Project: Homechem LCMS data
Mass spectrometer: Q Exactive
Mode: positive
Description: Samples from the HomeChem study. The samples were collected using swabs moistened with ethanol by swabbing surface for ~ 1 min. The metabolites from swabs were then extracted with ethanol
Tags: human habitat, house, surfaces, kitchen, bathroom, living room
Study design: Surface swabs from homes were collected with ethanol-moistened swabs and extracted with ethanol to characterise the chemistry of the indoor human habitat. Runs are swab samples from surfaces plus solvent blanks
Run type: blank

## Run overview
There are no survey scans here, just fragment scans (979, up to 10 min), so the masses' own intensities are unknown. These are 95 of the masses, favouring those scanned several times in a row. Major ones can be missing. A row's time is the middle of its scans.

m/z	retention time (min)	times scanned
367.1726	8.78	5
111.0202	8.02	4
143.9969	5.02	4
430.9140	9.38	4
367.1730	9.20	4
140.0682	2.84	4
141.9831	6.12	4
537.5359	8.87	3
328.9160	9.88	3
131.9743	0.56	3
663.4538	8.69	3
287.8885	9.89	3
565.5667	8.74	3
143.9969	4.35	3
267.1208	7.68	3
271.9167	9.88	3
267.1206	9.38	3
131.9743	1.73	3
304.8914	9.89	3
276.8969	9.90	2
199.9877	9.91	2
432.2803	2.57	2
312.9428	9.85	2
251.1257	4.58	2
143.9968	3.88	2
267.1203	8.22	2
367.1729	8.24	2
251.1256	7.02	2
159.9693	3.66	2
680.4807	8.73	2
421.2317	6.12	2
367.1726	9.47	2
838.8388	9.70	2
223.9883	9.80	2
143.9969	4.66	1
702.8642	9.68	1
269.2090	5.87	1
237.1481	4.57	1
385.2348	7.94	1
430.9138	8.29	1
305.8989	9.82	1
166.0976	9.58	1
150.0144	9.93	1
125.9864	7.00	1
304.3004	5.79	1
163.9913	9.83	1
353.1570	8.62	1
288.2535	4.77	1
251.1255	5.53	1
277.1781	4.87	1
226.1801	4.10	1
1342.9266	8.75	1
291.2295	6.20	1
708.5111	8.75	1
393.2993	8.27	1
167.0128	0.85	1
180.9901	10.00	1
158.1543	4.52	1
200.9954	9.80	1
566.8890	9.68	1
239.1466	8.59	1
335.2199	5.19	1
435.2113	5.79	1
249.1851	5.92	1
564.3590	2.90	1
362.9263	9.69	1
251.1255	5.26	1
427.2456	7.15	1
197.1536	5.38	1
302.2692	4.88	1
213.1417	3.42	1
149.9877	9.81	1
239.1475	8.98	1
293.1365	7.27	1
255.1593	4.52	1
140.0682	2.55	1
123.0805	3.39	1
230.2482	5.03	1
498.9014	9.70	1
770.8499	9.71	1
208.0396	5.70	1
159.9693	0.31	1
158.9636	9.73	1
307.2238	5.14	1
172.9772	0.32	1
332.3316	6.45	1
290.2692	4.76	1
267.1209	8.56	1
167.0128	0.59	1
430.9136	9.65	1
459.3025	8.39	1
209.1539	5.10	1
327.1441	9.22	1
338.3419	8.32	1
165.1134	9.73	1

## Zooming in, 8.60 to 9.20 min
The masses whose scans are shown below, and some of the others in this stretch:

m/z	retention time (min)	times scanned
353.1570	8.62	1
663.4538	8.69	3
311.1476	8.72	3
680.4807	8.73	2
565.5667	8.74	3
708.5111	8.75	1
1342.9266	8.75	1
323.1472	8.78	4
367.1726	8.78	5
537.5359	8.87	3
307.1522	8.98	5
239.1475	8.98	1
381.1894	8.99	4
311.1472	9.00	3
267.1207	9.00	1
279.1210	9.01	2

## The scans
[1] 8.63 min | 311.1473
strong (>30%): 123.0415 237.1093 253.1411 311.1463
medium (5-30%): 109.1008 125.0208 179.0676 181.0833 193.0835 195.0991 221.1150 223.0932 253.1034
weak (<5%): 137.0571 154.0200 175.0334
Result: C14H24NaO6+; most likely C14H24O6 as [M+Na]+. No structure assigned.
Peak assignments:
  109.1008 C8H13+
  123.0415 C5H8NaO2+
  125.0208 C4H6NaO3+
  137.0571 C6H10NaO2+
  179.0676 C8H12NaO3+
  181.0833 C8H14NaO3+
  193.0835 C9H14NaO3+
  195.0991 C9H16NaO3+
  221.1150 C11H18NaO3+ (loss of C3H6O3)
  223.0932 C10H16NaO4+ (loss of C4H8O2)
  237.1093 C11H18NaO4+ (loss of C3H6O2)
  253.1034 C11H18NaO5+ (loss of C3H6O)
  253.1411 C12H22NaO4+ (loss of C2H2O2)
  311.1463 precursor

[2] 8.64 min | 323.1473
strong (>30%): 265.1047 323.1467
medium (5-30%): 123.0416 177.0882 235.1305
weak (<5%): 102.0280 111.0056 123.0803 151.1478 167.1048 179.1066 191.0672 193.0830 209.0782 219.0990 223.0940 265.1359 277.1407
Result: C15H24NaO6+; most likely C15H24O6 as [M+Na]+. No structure assigned.
Peak assignments:
  123.0416 C5H8NaO2+
  177.0882 C9H14NaO2+
  191.0672 C9H12NaO3+
  193.0830 C9H14NaO3+
  209.0782 C9H14NaO4+
  219.0990 C11H16NaO3+
  235.1305 C12H20NaO3+ (loss of C3H4O3)
  265.1047 C12H18NaO5+ (loss of C3H6O)
  277.1407 C14H22NaO4+ (loss of CH2O2)
  323.1467 precursor

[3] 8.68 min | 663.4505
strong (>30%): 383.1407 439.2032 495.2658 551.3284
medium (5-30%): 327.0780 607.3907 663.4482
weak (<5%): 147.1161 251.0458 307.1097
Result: The ion is C42H64O4P+.
Peak assignments:
  327.0780 C18H16O4P+
  383.1407 C22H24O4P+
  439.2032 C26H32O4P+
  495.2658 C30H40O4P+
  551.3284 C34H48O4P+
  607.3907 C38H56O4P+ (loss of C4H8)
  663.4482 precursor

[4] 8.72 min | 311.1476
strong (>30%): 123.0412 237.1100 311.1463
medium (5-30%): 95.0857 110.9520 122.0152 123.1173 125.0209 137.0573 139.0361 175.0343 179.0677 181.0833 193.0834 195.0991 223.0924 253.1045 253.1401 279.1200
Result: C14H24NaO6+; most likely C14H24O6 as [M+Na]+. No structure assigned.
Peak assignments:
  95.0857 C7H11+
  123.0412 C5H8NaO2+
  123.1173 C9H15+
  125.0209 C4H6NaO3+
  137.0573 C6H10NaO2+
  139.0361 C5H8NaO3+
  179.0677 C8H12NaO3+
  181.0833 C8H14NaO3+
  193.0834 C9H14NaO3+
  195.0991 C9H16NaO3+
  237.1100 C11H18NaO4+ (loss of C3H6O2)
  253.1045 C11H18NaO5+ (loss of C3H6O)
  253.1401 C12H22NaO4+ (loss of C2H2O2)
  279.1200 C13H20NaO5+ (loss of CH4O)
  311.1463 precursor

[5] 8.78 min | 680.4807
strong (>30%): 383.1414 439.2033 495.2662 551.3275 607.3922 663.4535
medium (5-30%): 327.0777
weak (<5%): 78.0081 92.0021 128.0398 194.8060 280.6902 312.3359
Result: Likely Tris(2,4-di-tert-butylphenyl)phosphate, CC(C)(C)c1ccc(OP(=O)(Oc2ccc(C(C)(C)C)cc2C(C)(C)C)Oc2ccc(C(C)(C)C)cc2C(C)(C)C)c(C(C)(C)C)c1 (C42H63O4P, [M+NH4]+).
Peak assignments:
  327.0777 C18H16O4P+
  383.1414 C22H24O4P+
  439.2033 C26H32O4P+
  495.2662 C30H40O4P+
  551.3275 C34H48O4P+
  607.3922 C38H56O4P+ (loss of C4H11N)
  663.4535 C42H64O4P+ (loss of NH3)
Ranked candidates for C42H63O4P [M+NH4]+:
  Tris(2,4-di-tert-butylphenyl)phosphate, CC(C)(C)c1ccc(OP(=O)(Oc2ccc(C(C)(C)C)cc2C(C)(C)C)Oc2ccc(C(C)(C)C)cc2C(C)(C)C)c(C(C)(C)C)c1, p=84%
  something else, p=16%

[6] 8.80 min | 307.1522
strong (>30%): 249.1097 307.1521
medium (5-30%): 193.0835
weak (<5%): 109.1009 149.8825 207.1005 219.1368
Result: C15H24NaO5+; most likely C15H24O5 as [M+Na]+. No structure assigned.
Peak assignments:
  109.1009 C8H13+
  193.0835 C9H14NaO3+
  207.1005 C12H15O3+
  249.1097 C12H18NaO4+ (loss of C3H6O)
  307.1521 precursor

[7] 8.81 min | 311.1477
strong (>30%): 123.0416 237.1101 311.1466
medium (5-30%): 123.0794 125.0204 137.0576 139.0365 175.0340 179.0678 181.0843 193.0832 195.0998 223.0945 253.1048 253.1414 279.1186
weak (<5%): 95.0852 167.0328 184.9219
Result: C14H24NaO6+; most likely C14H24O6 as [M+Na]+. No structure assigned.
Peak assignments:
  95.0852 C7H11+
  123.0416 C5H8NaO2+
  123.0794 C8H11O+
  125.0204 C4H6NaO3+
  137.0576 C6H10NaO2+
  139.0365 C5H8NaO3+
  167.0328 C8H7O4+
  179.0678 C8H12NaO3+
  181.0843 C8H14NaO3+
  193.0832 C9H14NaO3+
  195.0998 C9H16NaO3+
  223.0945 C10H16NaO4+ (loss of C4H8O2)
  237.1101 C11H18NaO4+ (loss of C3H6O2)
  253.1048 C11H18NaO5+ (loss of C3H6O)
  253.1414 C12H22NaO4+ (loss of C2H2O2)
  279.1186 C13H20NaO5+ (loss of CH4O)
  311.1466 precursor

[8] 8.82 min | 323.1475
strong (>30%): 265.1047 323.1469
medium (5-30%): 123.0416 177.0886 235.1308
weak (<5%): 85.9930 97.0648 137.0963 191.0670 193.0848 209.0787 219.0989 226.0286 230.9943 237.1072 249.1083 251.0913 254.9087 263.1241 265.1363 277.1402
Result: C15H24NaO6+; most likely C15H24O6 as [M+Na]+. No structure assigned.
Peak assignments:
  123.0416 C5H8NaO2+
  137.0963 C9H13O+
  177.0886 C9H14NaO2+
  191.0670 C9H12NaO3+
  193.0848 C11H13O3+
  209.0787 C9H14NaO4+
  219.0989 C11H16NaO3+
  235.1308 C12H20NaO3+ (loss of C3H4O3)
  265.1047 C12H18NaO5+ (loss of C3H6O)
  277.1402 C14H22NaO4+ (loss of CH2O2)
  323.1469 precursor

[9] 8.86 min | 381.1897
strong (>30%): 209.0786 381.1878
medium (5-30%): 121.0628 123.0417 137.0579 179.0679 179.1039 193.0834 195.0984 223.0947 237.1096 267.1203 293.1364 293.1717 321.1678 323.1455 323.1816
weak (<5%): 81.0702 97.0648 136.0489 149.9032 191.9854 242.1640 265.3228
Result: C18H30NaO7+; most likely C18H30O7 as [M+Na]+. No structure assigned.
Peak assignments:
  81.0702 C6H9+
  97.0648 C6H9O+
  121.0628 C6H10NaO+
  123.0417 C5H8NaO2+
  137.0579 C6H10NaO2+
  179.0679 C8H12NaO3+
  179.1039 C9H16NaO2+
  193.0834 C9H14NaO3+
  195.0984 C9H16NaO3+
  209.0786 C9H14NaO4+
  223.0947 C10H16NaO4+
  237.1096 C11H18NaO4+
  267.1203 C12H20NaO5+
  293.1364 C14H22NaO5+ (loss of C4H8O2)
  293.1717 C15H26NaO4+ (loss of C3H4O3)
  321.1678 C16H26NaO5+ (loss of C2H4O2)
  323.1455 C15H24NaO6+ (loss of C3H6O)
  323.1816 C16H28NaO5+ (loss of C2H2O2)
  381.1878 precursor

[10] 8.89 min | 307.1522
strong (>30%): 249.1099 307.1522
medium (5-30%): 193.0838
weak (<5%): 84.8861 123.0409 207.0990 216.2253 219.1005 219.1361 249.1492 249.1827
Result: C15H24NaO5+; most likely C15H24O5 as [M+Na]+. No structure assigned.
Peak assignments:
  123.0409 C5H8NaO2+
  193.0838 C9H14NaO3+
  207.0990 C10H16NaO3+
  219.1361 C12H20NaO2+ (loss of C3H4O3)
  249.1099 C12H18NaO4+ (loss of C3H6O)
  249.1492 C15H21O3+
  307.1522 precursor

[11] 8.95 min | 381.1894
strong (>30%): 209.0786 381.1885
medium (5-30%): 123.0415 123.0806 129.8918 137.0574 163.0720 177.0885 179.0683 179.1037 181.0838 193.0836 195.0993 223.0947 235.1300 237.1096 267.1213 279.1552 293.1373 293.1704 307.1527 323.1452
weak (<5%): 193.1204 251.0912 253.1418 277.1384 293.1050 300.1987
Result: C18H30NaO7+; most likely C18H30O7 as [M+Na]+. No structure assigned.
Peak assignments:
  123.0415 C5H8NaO2+
  123.0806 C8H11O+
  137.0574 C6H10NaO2+
  163.0720 C8H12NaO2+
  177.0885 C9H14NaO2+
  179.0683 C8H12NaO3+
  179.1037 C9H16NaO2+
  181.0838 C8H14NaO3+
  193.0836 C9H14NaO3+
  193.1204 C10H18NaO2+
  195.0993 C9H16NaO3+
  209.0786 C9H14NaO4+
  223.0947 C10H16NaO4+
  235.1300 C12H20NaO3+
  237.1096 C11H18NaO4+
  279.1552 C14H24NaO4+
  293.1704 C15H26NaO4+ (loss of C3H4O3)
  323.1452 C15H24NaO6+ (loss of C3H6O)
  381.1885 precursor

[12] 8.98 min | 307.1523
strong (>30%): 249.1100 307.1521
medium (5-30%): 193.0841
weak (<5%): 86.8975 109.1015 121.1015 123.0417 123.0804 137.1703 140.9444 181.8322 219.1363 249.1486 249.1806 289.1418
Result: C15H24NaO5+; most likely C15H24O5 as [M+Na]+. No structure assigned.
Peak assignments:
  123.0417 C5H8NaO2+
  193.0841 C9H14NaO3+
  219.1363 C12H20NaO2+ (loss of C3H4O3)
  249.1100 C12H18NaO4+ (loss of C3H6O)
  249.1486 C15H21O3+
  307.1521 precursor

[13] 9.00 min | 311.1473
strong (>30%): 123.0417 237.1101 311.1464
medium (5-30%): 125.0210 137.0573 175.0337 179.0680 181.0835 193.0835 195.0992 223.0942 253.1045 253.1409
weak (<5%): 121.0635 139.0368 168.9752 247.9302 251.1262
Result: C14H24NaO6+; most likely C14H24O6 as [M+Na]+. No structure assigned.
Peak assignments:
  123.0417 C5H8NaO2+
  125.0210 C4H6NaO3+
  137.0573 C6H10NaO2+
  139.0368 C5H8NaO3+
  168.9752 C4H2NaO6+
  179.0680 C8H12NaO3+
  181.0835 C8H14NaO3+
  193.0835 C9H14NaO3+
  195.0992 C9H16NaO3+
  223.0942 C10H16NaO4+ (loss of C4H8O2)
  237.1101 C11H18NaO4+ (loss of C3H6O2)
  251.1262 C12H20NaO4+ (loss of C2H4O2)
  253.1045 C11H18NaO5+ (loss of C3H6O)
  253.1409 C12H22NaO4+ (loss of C2H2O2)
  311.1464 precursor

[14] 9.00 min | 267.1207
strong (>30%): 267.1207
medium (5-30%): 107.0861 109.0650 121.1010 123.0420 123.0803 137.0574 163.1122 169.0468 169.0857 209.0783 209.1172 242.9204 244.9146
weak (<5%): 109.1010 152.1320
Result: Tentative composition C12H20NaO5+.
Peak assignments:
  107.0861 C8H11+
  109.0650 C7H9O+
  109.1010 C8H13+
  121.1010 C9H13+
  123.0420 C5H8NaO2+
  123.0803 C8H11O+
  137.0574 C6H10NaO2+
  163.1122 C11H15O+
  169.0468 C6H10NaO4+ (loss of C6H10O)
  169.0857 C9H13O3+ (loss of C3H7NaO2)
  209.0783 C9H14NaO4+ (loss of C3H6O)
  209.1172 C12H17O3+
  267.1207 precursor

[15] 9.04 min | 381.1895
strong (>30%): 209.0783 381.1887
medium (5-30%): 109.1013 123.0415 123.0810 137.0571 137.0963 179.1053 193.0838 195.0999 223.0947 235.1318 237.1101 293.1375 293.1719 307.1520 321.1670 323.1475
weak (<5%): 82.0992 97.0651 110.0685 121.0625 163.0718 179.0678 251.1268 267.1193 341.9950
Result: C18H30NaO7+; most likely C18H30O7 as [M+Na]+. No structure assigned.
Peak assignments:
  97.0651 C6H9O+
  109.1013 C8H13+
  121.0625 C6H10NaO+
  123.0415 C5H8NaO2+
  123.0810 C8H11O+
  137.0571 C6H10NaO2+
  137.0963 C9H13O+
  179.0678 C8H12NaO3+
  179.1053 C9H16NaO2+
  193.0838 C9H14NaO3+
  195.0999 C9H16NaO3+
  209.0783 C9H14NaO4+
  223.0947 C10H16NaO4+
  237.1101 C11H18NaO4+
  267.1193 C12H20NaO5+
  293.1719 C15H26NaO4+ (loss of C3H4O3)
  321.1670 C16H26NaO5+ (loss of C2H4O2)
  381.1887 precursor

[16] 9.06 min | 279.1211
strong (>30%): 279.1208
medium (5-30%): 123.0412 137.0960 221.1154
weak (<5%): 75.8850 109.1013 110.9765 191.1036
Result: Tentative composition C13H20NaO5+.
Peak assignments:
  109.1013 C8H13+
  123.0412 C5H8NaO2+
  137.0960 C9H13O+
  191.1036 C10H16NaO2+ (loss of C3H4O3)
  221.1154 C11H18NaO3+ (loss of C2H2O2)
  279.1208 precursor

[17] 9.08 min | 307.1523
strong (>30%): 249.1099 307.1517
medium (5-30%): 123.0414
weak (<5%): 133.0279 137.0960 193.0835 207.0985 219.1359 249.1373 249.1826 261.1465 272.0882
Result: C15H24NaO5+; most likely C15H24O5 as [M+Na]+. No structure assigned.
Peak assignments:
  123.0414 C5H8NaO2+
  133.0279 C8H5O2+
  137.0960 C9H13O+
  193.0835 C9H14NaO3+
  207.0985 C10H16NaO3+
  219.1359 C12H20NaO2+ (loss of C3H4O3)
  249.1099 C12H18NaO4+ (loss of C3H6O)
  261.1465 C14H22NaO3+ (loss of CH2O2)
  307.1517 precursor

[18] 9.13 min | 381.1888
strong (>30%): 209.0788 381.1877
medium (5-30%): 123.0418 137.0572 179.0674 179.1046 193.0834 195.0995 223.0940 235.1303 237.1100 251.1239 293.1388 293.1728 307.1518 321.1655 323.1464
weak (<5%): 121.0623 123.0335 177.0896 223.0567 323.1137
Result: C18H30NaO7+; most likely C18H30O7 as [M+Na]+. No structure assigned.
Peak assignments:
  121.0623 C6H10NaO+
  123.0418 C5H8NaO2+
  137.0572 C6H10NaO2+
  177.0896 C9H14NaO2+
  179.0674 C8H12NaO3+
  179.1046 C9H16NaO2+
  193.0834 C9H14NaO3+
  195.0995 C9H16NaO3+
  209.0788 C9H14NaO4+
  223.0567 C9H12NaO5+
  223.0940 C10H16NaO4+
  235.1303 C12H20NaO3+
  237.1100 C11H18NaO4+
  251.1239 C12H20NaO4+
  293.1388 C16H21O5+
  293.1728 C15H26NaO4+ (loss of C3H4O3)
  307.1518 C15H24NaO5+ (loss of C3H6O2)
  321.1655 C16H26NaO5+ (loss of C2H4O2)
  323.1464 C15H24NaO6+ (loss of C3H6O)
  381.1877 precursor

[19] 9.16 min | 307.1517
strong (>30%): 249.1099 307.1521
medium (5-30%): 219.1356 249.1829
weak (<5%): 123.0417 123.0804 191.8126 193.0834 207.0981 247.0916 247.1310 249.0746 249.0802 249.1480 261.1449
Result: C15H24NaO5+; most likely C15H24O5 as [M+Na]+. No structure assigned.
Peak assignments:
  123.0417 C5H8NaO2+
  123.0804 C8H11O+
  193.0834 C9H14NaO3+
  207.0981 C10H16NaO3+
  219.1356 C12H20NaO2+ (loss of C3H4O3)
  247.1310 C13H20NaO3+ (loss of C2H4O2)
  249.0746 C11H14NaO5+ (loss of C4H10)
  249.1099 C12H18NaO4+ (loss of C3H6O)
  249.1480 C15H21O3+
  261.1449 C14H22NaO3+ (loss of CH2O2)
  307.1521 precursor

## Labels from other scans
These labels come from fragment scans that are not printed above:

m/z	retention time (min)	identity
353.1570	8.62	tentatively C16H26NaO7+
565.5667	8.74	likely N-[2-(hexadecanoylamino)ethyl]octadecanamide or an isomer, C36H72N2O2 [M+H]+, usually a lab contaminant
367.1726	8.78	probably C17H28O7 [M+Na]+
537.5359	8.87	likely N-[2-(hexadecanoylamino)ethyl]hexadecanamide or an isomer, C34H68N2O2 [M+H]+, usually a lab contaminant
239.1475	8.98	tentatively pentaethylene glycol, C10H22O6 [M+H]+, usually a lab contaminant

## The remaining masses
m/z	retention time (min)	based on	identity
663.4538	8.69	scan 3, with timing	probably [M+H]+ of the molecule that gives 680.4807 (likely Tris(2,4-di-tert-butylphenyl)phosphate), usually a lab contaminant
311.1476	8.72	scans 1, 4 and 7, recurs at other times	probably C14H24O6 [M+Na]+ (perhaps background, or a peak's tail)
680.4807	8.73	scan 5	likely Tris(2,4-di-tert-butylphenyl)phosphate, C42H63O4P [M+NH4]+, usually a lab contaminant
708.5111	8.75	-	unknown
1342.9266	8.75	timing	probably [2M+NH4]+ of the molecule that gives 680.4807 (likely Tris(2,4-di-tert-butylphenyl)phosphate), usually a lab contaminant
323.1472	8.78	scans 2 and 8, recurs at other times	probably C15H24O6 [M+Na]+ (perhaps background, or a peak's tail)
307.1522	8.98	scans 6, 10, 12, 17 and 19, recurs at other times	probably C15H24O5 [M+Na]+ (perhaps background, or a peak's tail)
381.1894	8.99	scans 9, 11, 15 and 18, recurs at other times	probably C18H30O7 [M+Na]+ (perhaps background, or a peak's tail)
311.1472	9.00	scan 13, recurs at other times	probably C14H24O6 [M+Na]+ (perhaps background, or a peak's tail)
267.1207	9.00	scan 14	tentatively C12H20NaO5+
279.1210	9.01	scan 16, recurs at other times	tentatively C13H20NaO5+ (perhaps background, or a peak's tail)

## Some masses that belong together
- At 8.73 min, 3 masses probably come from one molecule, likely Tris(2,4-di-tert-butylphenyl)phosphate (C42H63O4P), usually a lab contaminant: 680.4807 [M+NH4]+, 663.4538 [M+H]+ and 1342.9266 [2M+NH4]+.